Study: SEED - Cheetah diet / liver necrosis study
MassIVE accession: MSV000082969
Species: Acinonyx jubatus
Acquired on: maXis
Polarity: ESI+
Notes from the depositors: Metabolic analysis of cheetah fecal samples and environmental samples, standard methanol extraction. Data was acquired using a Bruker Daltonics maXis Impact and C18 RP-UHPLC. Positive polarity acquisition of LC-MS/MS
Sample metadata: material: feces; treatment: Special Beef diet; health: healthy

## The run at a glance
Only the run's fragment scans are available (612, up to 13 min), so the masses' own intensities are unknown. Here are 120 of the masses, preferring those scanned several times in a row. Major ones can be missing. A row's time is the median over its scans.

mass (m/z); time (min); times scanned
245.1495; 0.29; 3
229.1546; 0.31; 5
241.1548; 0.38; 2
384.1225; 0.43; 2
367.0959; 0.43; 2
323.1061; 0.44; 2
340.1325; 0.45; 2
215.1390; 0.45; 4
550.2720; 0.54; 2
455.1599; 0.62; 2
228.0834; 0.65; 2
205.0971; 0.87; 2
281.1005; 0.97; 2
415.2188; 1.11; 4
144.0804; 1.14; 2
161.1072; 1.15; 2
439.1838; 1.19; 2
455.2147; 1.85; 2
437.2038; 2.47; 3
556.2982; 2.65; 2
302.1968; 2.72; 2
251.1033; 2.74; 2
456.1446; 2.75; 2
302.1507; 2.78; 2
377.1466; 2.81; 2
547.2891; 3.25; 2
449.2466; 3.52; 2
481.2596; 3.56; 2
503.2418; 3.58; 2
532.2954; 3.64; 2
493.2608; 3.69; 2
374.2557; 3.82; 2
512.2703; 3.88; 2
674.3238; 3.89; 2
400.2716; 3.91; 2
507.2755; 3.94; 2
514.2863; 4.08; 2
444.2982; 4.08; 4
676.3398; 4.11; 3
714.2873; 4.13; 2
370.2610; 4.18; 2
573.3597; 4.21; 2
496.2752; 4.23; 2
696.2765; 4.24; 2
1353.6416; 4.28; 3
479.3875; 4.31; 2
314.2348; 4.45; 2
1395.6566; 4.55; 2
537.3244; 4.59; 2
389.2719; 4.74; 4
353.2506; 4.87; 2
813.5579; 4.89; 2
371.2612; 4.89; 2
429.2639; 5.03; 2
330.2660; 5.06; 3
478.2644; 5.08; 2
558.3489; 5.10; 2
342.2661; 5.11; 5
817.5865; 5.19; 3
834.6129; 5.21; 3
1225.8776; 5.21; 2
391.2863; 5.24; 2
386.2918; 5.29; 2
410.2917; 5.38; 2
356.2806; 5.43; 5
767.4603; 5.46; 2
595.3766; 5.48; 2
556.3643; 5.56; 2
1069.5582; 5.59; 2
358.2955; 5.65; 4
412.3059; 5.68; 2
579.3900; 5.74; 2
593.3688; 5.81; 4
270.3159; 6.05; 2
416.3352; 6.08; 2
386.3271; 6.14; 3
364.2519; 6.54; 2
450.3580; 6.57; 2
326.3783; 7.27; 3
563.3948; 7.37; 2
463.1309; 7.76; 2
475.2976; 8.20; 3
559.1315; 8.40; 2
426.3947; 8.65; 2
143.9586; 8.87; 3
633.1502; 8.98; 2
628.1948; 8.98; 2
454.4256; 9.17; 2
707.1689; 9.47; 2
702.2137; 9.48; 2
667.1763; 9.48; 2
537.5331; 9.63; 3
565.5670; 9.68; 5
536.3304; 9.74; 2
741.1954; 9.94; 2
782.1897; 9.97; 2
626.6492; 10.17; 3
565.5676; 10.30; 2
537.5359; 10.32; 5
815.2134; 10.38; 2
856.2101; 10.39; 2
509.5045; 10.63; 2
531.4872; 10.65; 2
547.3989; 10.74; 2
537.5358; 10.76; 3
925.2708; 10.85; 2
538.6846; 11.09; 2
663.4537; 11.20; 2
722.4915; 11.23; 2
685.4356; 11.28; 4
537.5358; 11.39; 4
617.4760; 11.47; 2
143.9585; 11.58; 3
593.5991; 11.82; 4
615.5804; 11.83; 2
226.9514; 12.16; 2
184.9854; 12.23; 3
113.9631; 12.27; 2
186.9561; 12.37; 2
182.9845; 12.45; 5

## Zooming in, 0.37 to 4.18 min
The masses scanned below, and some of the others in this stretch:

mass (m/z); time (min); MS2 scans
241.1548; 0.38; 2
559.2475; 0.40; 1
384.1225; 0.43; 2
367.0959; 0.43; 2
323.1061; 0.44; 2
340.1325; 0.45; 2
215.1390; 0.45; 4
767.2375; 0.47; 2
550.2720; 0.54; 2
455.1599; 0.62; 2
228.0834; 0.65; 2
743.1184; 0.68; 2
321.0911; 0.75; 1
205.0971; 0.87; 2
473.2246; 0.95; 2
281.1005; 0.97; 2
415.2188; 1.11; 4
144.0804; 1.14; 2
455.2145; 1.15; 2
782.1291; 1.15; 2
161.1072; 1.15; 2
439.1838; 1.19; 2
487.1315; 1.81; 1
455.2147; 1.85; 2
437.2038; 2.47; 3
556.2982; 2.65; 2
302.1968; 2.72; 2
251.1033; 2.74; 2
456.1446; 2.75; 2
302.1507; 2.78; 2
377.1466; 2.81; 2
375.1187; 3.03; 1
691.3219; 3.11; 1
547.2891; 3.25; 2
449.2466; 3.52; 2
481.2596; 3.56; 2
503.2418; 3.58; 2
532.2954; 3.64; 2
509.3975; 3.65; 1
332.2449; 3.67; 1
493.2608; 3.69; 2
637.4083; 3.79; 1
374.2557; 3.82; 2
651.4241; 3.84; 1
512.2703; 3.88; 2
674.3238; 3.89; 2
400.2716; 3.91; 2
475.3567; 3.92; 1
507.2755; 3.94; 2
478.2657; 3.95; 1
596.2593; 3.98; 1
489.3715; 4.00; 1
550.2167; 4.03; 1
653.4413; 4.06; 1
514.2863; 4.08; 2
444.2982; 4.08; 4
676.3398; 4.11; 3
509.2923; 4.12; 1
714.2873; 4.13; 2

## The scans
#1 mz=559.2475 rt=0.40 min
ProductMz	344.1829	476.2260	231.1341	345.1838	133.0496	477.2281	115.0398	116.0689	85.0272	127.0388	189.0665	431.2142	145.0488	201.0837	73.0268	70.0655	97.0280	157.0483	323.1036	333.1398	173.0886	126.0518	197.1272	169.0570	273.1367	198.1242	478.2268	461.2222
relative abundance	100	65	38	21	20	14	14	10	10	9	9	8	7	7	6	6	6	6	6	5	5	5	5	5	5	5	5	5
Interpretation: Low-mass fragments fit 116.0689 C5H10NO2+, 73.0268 C3H5O2+, 70.0655 C4H8N+.

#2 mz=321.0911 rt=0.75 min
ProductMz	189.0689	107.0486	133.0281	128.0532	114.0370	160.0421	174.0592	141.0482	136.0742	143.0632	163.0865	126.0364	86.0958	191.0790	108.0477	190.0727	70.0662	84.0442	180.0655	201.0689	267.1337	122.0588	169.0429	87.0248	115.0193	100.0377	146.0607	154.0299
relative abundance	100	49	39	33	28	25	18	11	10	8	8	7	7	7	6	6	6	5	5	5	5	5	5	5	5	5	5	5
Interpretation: Tentative formulas, best first: C15H17N2O4S+, score 0.55. Top candidate: [M+H]+ of C15H16N2O4S. Under C15H17N2O4S+: assigned product ions: 201.0689 C8H13N2O2S+, 189.0689 C7H13N2O2S+, 180.0655 C9H10NO3+, 174.0592 C7H12NO2S+, 169.0429 C7H9N2OS+, 163.0865 C9H11N2O+, 160.0421 C6H10NO2S+, 146.0607 C9H8NO+, 143.0632 C6H11N2S+, 141.0482 C6H9N2S+, 136.0742 C8H10NO+, 133.0281 C8H5O2+, 128.0532 C6H10NS+, 126.0364 C6H8NS+, 122.0588 C7H8NO+, 114.0370 C5H8NS+, 108.0477 C3H10NOS+, 107.0486 C7H7O+, 100.0377 C4H6NO2+, 86.0958 C5H12N+, 84.0442 C4H6NO+, 70.0662 C4H8N+.

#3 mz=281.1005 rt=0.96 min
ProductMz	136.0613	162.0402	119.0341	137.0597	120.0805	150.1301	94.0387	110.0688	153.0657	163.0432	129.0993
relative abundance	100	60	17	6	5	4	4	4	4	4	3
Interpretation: [M+H]+ of C10H12N6O4; best candidate, uncertain: 3-hydroxy-2-(7H-purin-6-ylcarbamoylamino)butanoic acid, CC(O)C(NC(=O)Nc1ncnc2nc[nH]c12)C(=O)O. (p = 0.64).
Ranked candidates for C10H12N6O4 [M+H]+: 3-hydroxy-2-(7H-purin-6-ylcarbamoylamino)butanoic acid, CC(O)C(NC(=O)Nc1ncnc2nc[nH]c12)C(=O)O, p=64%; not listed, p=36%
Peak assignments: 162.0402 = C6H4N5O+; 94.0387 = C4H4N3+

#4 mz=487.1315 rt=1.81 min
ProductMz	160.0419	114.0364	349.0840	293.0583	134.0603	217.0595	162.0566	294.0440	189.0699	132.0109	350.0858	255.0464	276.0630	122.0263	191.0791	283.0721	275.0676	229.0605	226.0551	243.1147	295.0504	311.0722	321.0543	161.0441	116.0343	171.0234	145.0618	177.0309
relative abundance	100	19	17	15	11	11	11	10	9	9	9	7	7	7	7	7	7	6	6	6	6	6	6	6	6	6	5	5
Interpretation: Best ion formula, uncertain: C19H27N4O7S2+. (p = 0.69).
Peak assignments: 177.0309 = C8H5N2O3+; 160.0419 = C6H10NO2S+; 145.0618 = C5H9N2O3+; 134.0603 = C8H8NO+; 132.0109 = C4H6NO2S+; 122.0263 = C3H8NO2S+; 116.0343 = C4H6NO3+; 114.0364 = C5H8NS+

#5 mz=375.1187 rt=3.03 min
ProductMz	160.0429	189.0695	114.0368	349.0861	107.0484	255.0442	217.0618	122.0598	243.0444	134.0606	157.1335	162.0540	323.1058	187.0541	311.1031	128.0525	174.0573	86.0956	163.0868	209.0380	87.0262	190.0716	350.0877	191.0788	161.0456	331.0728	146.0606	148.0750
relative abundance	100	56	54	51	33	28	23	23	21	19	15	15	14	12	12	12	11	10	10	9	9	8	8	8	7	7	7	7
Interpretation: Mass differences fit CH2O2 + H2O to 311.1031. Low-mass fragments fit 86.0956 C5H12N+.

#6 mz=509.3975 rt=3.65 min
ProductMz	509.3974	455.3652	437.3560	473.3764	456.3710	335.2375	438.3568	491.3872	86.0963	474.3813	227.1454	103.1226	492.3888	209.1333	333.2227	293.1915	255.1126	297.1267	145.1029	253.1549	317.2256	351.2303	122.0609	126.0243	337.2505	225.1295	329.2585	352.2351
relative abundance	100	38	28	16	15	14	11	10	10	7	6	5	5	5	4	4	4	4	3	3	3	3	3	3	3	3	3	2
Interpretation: Best ion formula, uncertain: C29H53N2O5+. (p = 0.83).
Peak assignments: 509.3974 = precursor; 491.3872 = C29H51N2O4+ (loss of H2O); 473.3764 = C29H49N2O3+ (loss of 2 H2O); 455.3652 = C29H47N2O2+ (loss of 3 H2O); 437.3560 = C29H45N2O+; 351.2303 = C19H31N2O4+; 337.2505 = C19H33N2O3+; 253.1549 = C13H21N2O3+; 227.1454 = C16H19O+; 225.1295 = C16H17O+; 209.1333 = C16H17+; 145.1029 = C11H13+; 122.0609 = C7H8NO+; 103.1226 = C5H15N2+; 86.0963 = C5H12N+

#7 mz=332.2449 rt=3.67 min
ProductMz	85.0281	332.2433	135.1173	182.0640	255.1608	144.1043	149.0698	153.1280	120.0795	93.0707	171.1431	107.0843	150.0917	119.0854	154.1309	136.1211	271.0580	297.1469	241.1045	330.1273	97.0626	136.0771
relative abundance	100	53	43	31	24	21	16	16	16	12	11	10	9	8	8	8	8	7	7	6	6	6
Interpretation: Likely the lipid CAR 10:0;O (C17H33NO5, [M+H]+). (p = 0.85).
Peak assignments: 332.2433 = precursor; 255.1608 = C14H23O4+; 153.1280 = C10H17O+; 150.0917 = C9H12NO+; 136.0771 = C8H10NO+; 135.1173 = C10H15+; 120.0795 = C8H10N+; 119.0854 = C9H11+; 107.0843 = C8H11+; 93.0707 = C7H9+; 85.0281 = C4H5O2+

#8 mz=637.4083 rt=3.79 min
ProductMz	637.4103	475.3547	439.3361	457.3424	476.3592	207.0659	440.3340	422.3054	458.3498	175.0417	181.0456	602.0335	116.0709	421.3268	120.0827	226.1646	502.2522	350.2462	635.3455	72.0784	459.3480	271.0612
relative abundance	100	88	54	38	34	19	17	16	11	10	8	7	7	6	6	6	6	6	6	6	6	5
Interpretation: Mass differences fit C6H10O5 to 475.3547, C6H12O6 to 457.3424. Low-mass fragments fit 116.0709 C5H10NO2+.

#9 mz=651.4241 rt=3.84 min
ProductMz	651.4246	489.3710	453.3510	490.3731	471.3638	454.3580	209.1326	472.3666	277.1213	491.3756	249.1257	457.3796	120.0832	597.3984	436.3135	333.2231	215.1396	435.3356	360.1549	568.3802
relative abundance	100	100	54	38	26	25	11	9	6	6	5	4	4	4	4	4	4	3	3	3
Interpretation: Mass differences fit C6H10O5 to 489.3710, C6H12O6 to 471.3638.

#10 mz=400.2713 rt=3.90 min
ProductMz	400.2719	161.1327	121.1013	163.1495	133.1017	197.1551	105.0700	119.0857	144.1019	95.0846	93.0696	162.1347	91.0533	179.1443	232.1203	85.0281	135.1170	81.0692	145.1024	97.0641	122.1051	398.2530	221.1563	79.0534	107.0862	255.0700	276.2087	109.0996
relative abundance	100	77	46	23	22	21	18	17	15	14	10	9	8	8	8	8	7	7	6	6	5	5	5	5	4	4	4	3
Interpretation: A weak lead: CAR 14:2;O2, C21H37NO6, [M+H]+. (p = 0.57).
Peak assignments: 400.2719 = precursor; 232.1203 = C10H18NO5+; 221.1563 = C14H21O2+; 197.1551 = C12H21O2+; 179.1443 = C12H19O+; 163.1495 = C12H19+; 161.1327 = C12H17+; 144.1019 = C7H14NO2+; 135.1170 = C10H15+; 133.1017 = C10H13+; 121.1013 = C9H13+; 119.0857 = C9H11+; 109.0996 = C8H13+; 107.0862 = C8H11+; 105.0700 = C8H9+; 97.0641 = C6H9O+; 95.0846 = C7H11+; 93.0696 = C7H9+; 91.0533 = C7H7+; 85.0281 = C4H5O2+; 81.0692 = C6H9+; 79.0534 = C6H7+

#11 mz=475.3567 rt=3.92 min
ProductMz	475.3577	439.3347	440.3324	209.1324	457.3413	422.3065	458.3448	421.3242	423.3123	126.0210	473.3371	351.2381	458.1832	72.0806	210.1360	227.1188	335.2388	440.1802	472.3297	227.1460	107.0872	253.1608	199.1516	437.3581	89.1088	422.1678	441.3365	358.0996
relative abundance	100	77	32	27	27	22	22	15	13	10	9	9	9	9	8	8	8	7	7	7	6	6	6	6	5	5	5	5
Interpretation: Mass differences fit H2O to 457.3413, 2 H2O to 439.3347, 3 H2O to 421.3242. Low-mass fragments fit 107.0872 C8H11+, 89.1088 C4H13N2+, 72.0806 C4H10N+.

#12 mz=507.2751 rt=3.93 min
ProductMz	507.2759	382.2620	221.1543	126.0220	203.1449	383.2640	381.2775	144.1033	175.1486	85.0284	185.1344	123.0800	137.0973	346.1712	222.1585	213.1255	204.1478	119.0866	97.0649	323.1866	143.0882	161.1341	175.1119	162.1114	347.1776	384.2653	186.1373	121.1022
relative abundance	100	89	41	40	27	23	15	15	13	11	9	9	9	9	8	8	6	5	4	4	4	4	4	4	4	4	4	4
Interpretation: Best ion formula, uncertain: C23H43N2O8S+. (p = 0.51).
Peak assignments: 507.2759 = precursor; 346.1712 = C16H28NO5S+; 221.1543 = C14H21O2+; 175.1486 = C13H19+; 175.1119 = C12H15O+; 162.1114 = C7H16NO3+; 161.1341 = C12H17+; 144.1033 = C7H14NO2+; 143.0882 = C8H15S+; 137.0973 = C9H13O+; 126.0220 = C2H8NO3S+; 123.0800 = C8H11O+; 121.1022 = C9H13+; 119.0866 = C9H11+; 97.0649 = C6H9O+; 85.0284 = C4H5O2+

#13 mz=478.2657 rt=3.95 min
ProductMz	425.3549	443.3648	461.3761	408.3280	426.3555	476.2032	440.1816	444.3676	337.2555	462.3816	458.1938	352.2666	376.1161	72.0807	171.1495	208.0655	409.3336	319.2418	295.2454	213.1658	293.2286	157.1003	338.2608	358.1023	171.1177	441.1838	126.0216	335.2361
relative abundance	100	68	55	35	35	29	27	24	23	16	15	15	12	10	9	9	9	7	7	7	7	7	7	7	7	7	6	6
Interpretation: Best ion formula, uncertain: C26H40NO5S+. A better scan would help confirm this. Some main peaks are unassigned, so the spectrum may be mixed.

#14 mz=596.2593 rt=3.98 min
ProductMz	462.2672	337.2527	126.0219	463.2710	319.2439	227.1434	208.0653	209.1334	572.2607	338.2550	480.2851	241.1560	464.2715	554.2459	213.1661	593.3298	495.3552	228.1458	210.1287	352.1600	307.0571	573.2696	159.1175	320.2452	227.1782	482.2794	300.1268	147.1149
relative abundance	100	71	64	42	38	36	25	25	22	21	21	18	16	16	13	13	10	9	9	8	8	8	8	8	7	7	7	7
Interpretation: Tentatively 3-Sulfocholyltaurine, CC(CCC(=O)NCCS(=O)(=O)O)C1CCC2C3C(O)CC4CC(OS(=O)(=O)O)CCC4(C)C3CC(O)C12C or a related isomer (C26H45NO10S2, [M+H]+). (p = 0.52). Class: Steroids and steroid derivatives.
Ranked candidates for C26H45NO10S2 [M+H]+: 3-Sulfocholyltaurine, CC(CCC(=O)NCCS(=O)(=O)O)C1CCC2C3C(O)CC4CC(OS(=O)(=O)O)CCC4(C)C3CC(O)C12C, p=40%; CC(CCC(=O)NCCS(=O)(=O)O)C1CCC2C3C(OS(=O)(=O)O)CC4CC(O)CCC4(C)C3CC(O)C12C, p=13%; CC(CCC(=O)NCCS(=O)(=O)O)C1CCC2C3C(OS(=O)(=O)O)C(O)C4CC(O)CCC4(C)C3CCC12C, p=6%; not listed, p=41%
Peak assignments: 554.2459 = C24H44NO9S2+ (loss of C2H2O); 227.1782 = C17H23+; 227.1434 = C16H19O+; 210.1287 = C15H16N+; 209.1334 = C16H17+; 208.0653 = C7H14NO4S+; 159.1175 = C12H15+; 126.0219 = C2H8NO3S+

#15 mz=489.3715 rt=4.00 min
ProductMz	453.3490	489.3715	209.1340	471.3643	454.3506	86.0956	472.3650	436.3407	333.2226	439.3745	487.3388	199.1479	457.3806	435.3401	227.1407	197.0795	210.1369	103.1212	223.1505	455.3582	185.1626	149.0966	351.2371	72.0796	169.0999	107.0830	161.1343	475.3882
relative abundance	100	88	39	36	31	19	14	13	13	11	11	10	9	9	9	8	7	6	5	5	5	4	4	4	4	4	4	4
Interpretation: Mass differences fit 2 H2O to 453.3490. Low-mass fragments fit 103.1212 C5H15N2+, 86.0956 C5H12N+. Often a marker: 86.0956 (leucine or isoleucine immonium); isomers are possible.

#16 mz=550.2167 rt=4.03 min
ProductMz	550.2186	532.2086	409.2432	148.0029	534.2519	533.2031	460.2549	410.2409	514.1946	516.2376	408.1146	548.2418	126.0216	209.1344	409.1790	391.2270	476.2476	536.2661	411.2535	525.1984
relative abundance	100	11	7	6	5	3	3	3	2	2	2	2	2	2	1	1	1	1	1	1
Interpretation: Tentative formulas, best first: C24H37N3NaO8S+, score 0.09. Mass differences fit H2O to 532.2086, 2 H2O to 514.1946.

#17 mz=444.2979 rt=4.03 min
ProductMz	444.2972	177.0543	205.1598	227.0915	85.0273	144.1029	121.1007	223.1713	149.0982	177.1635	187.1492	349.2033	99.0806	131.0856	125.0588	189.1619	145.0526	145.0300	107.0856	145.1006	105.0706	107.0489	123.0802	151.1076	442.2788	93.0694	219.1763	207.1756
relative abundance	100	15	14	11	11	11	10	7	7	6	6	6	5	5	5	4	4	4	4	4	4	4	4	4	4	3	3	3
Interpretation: Best ion formula, uncertain: C23H42NO7+. A better scan would help confirm this. (p = 0.74).
Peak assignments: 444.2972 = precursor; 349.2033 = C20H29O5+; 227.0915 = C11H15O5+; 223.1713 = C14H23O2+; 219.1763 = C15H23O+; 207.1756 = C14H23O+; 205.1598 = C14H21O+; 189.1619 = C14H21+; 187.1492 = C14H19+; 177.1635 = C13H21+; 177.0543 = C10H9O3+; 149.0982 = C10H13O+; 145.1006 = C11H13+; 145.0300 = C9H5O2+; 144.1029 = C7H14NO2+; 131.0856 = C10H11+; 125.0588 = C7H9O2+; 123.0802 = C8H11O+; 121.1007 = C9H13+; 107.0856 = C8H11+; 107.0489 = C7H7O+; 105.0706 = C8H9+; 99.0806 = C6H11O+; 93.0694 = C7H9+; 85.0273 = C4H5O2+

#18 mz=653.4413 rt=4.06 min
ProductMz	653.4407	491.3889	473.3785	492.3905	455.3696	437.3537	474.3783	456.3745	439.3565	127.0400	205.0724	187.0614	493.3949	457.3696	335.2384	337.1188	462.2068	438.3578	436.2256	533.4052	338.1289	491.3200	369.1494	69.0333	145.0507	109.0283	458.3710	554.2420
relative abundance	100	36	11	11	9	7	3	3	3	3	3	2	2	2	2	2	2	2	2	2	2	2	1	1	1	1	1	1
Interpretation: Mass differences fit C6H10O5 to 491.3889, C6H12O6 to 473.3785.

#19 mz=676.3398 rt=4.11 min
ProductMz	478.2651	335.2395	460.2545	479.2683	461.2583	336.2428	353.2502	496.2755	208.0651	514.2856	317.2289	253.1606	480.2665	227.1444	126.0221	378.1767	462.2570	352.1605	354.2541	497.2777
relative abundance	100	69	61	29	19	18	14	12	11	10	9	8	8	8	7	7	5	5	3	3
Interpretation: Ion C32H54NO12S+, likely [M+H]+ of C32H53NO12S; structure open. (p = 0.83).
Peak assignments: 480.2665 = C22H42NO8S+; 208.0651 = C7H14NO4S+; 126.0221 = C2H8NO3S+

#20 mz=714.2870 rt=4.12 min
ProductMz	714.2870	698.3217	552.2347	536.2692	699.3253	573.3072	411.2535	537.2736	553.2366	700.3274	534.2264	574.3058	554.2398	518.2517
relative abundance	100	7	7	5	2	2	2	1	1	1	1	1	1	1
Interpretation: Mass differences fit C6H10O5 to 552.2347, C6H12O6 to 534.2264.

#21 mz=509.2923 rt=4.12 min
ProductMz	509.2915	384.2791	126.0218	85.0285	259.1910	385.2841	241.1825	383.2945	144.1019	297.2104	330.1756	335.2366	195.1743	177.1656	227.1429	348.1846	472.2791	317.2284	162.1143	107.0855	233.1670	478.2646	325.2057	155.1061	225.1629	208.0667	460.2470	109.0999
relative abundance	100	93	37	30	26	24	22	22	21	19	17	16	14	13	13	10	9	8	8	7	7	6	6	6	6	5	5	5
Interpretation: Ion C23H45N2O8S+, likely [M+H]+ of C23H44N2O8S; structure open. (p = 0.90).
Ranked candidates for C23H44N2O8S [M+H]+: C[N+](C)(C)CC(CC(=O)[O-])OC(=O)CCCCCCCCCCCCC(=O)NCCS(=O)(=O)O (in silico), p=21%; not listed, p=79%
Peak assignments: 509.2915 = precursor; 383.2945 = C21H39N2O4+; 348.1846 = C16H30NO5S+; 335.2366 = C16H35N2O3S+; 330.1756 = C16H28NO4S+; 325.2057 = C15H33O5S+; 259.1910 = C14H27O4+; 227.1429 = C16H19O+; 225.1629 = C17H21+; 195.1743 = C13H23O+; 177.1656 = C13H21+; 162.1143 = C7H16NO3+; 155.1061 = C9H15O2+; 144.1019 = C7H14NO2+; 126.0218 = C2H8NO3S+; 109.0999 = C8H13+; 107.0855 = C8H11+; 85.0285 = C4H5O2+

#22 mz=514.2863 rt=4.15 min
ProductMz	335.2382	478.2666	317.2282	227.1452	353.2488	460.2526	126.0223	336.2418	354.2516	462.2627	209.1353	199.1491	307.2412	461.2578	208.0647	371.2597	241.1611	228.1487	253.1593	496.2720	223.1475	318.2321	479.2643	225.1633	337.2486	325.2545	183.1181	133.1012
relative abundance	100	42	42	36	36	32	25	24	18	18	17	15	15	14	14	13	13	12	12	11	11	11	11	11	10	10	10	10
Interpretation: [M+H]+ of C26H43NO7S; best candidate, uncertain: 7-oxo-taurodeoxycholate, CC(CCC(=O)NCCS(=O)(=O)O)C1CCC2C3C(=O)CC4CC(O)CCC4(C)C3CC(O)C12C. (p = 0.69).
Ranked candidates for C26H43NO7S [M+H]+: 7-oxo-taurodeoxycholate, CC(CCC(=O)NCCS(=O)(=O)O)C1CCC2C3C(=O)CC4CC(O)CCC4(C)C3CC(O)C12C, p=69%; not listed, p=31%
Peak assignments: 496.2720 = C26H42NO6S+ (loss of H2O); 478.2666 = C26H40NO5S+ (loss of 2 H2O); 460.2526 = C26H38NO4S+ (loss of 3 H2O); 354.2516 = C16H36NO7+; 307.2412 = C23H31+; 225.1633 = C17H21+; 223.1475 = C17H19+; 209.1353 = C13H21S+; 208.0647 = C7H14NO4S+; 199.1491 = C15H19+; 183.1181 = C14H15+; 133.1012 = C10H13+; 126.0223 = C2H8NO3S+

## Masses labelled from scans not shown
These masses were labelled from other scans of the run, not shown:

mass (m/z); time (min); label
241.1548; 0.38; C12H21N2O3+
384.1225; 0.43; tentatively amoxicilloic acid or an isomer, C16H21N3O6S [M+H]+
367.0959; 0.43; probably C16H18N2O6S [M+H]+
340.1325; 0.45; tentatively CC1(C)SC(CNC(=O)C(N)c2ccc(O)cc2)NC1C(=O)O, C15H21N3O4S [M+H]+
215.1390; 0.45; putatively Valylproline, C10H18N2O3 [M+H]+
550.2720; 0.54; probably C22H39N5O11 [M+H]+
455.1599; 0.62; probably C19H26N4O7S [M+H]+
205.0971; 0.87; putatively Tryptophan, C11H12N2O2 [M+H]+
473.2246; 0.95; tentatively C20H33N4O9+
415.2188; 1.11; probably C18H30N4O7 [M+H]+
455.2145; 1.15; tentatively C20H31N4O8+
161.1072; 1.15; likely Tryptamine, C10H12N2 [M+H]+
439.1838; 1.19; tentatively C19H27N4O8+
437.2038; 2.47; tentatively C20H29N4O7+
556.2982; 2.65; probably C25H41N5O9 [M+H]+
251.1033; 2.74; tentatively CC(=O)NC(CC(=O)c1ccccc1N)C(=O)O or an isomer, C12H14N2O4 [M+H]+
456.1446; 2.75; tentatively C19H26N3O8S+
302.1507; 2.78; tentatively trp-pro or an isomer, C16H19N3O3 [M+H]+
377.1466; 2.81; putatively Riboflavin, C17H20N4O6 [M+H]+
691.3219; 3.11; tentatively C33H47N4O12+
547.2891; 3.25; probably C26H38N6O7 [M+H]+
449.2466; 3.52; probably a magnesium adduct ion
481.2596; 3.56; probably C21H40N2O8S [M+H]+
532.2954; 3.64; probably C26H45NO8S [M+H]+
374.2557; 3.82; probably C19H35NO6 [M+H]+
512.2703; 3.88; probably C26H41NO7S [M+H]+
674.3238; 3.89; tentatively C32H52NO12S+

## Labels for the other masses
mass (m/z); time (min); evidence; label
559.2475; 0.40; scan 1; unknown
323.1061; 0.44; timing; probably [M+H-NH3]+ of the molecule that gives 340.1325 (tentatively CC1(C)SC(CNC(=O)C(N)c2ccc(O)cc2)NC1C(=O)O)
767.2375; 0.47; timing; probably [2M+H]+ of the molecule that gives 384.1225 (tentatively amoxicilloic acid or an isomer)
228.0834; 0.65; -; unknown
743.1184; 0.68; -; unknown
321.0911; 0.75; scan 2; unknown
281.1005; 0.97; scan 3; tentatively 3-hydroxy-2-(7H-purin-6-ylcarbamoylamino)butanoic acid, C10H12N6O4 [M+H]+
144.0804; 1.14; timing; probably [M+H-NH3]+ of the molecule that gives 161.1072 (likely Tryptamine)
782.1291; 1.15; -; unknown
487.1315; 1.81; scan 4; tentatively C19H27N4O7S2+
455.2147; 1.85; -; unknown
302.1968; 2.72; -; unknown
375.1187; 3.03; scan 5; unknown
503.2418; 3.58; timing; probably [M+Na]+ of the molecule that gives 481.2596 (C21H40N2O8S)
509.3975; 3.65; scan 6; tentatively C29H53N2O5+
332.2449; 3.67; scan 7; likely CAR 10:0;O, C17H33NO5 [M+H]+
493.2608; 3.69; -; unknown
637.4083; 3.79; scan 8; unknown
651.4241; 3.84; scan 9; unknown
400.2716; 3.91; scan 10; tentatively CAR 14:2;O2, C21H37NO6 [M+H]+
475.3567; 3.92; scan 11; unknown
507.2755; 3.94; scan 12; tentatively C23H43N2O8S+
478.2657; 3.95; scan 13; tentatively C26H40NO5S+ (the spectrum may be mixed)
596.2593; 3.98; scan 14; tentatively 3-Sulfocholyltaurine or an isomer, C26H45NO10S2 [M+H]+
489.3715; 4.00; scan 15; unknown
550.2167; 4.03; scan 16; unknown
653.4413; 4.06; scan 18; unknown
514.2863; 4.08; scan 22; tentatively 7-oxo-taurodeoxycholate, C26H43NO7S [M+H]+
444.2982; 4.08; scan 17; tentatively C23H42NO7+
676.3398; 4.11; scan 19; probably C32H53NO12S [M+H]+
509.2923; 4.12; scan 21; probably C23H44N2O8S [M+H]+
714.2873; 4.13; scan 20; unknown

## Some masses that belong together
- At 0.43 min, 2 masses probably come from one molecule, tentatively amoxicilloic acid or an isomer (C16H21N3O6S): 384.1225 [M+H]+ and 767.2375 [2M+H]+.
- At 0.45 min, 2 masses probably come from one molecule, tentatively CC1(C)SC(CNC(=O)C(N)c2ccc(O)cc2)NC1C(=O)O (C15H21N3O4S): 340.1325 [M+H]+ and 323.1061 [M+H-NH3]+.
- At 1.15 min, 2 masses probably come from one molecule, likely Tryptamine (C10H12N2): 161.1072 [M+H]+ and 144.0804 [M+H-NH3]+.
- At 3.56 min, 2 masses probably come from one molecule, C21H40N2O8S: 481.2596 [M+H]+ and 503.2418 [M+Na]+.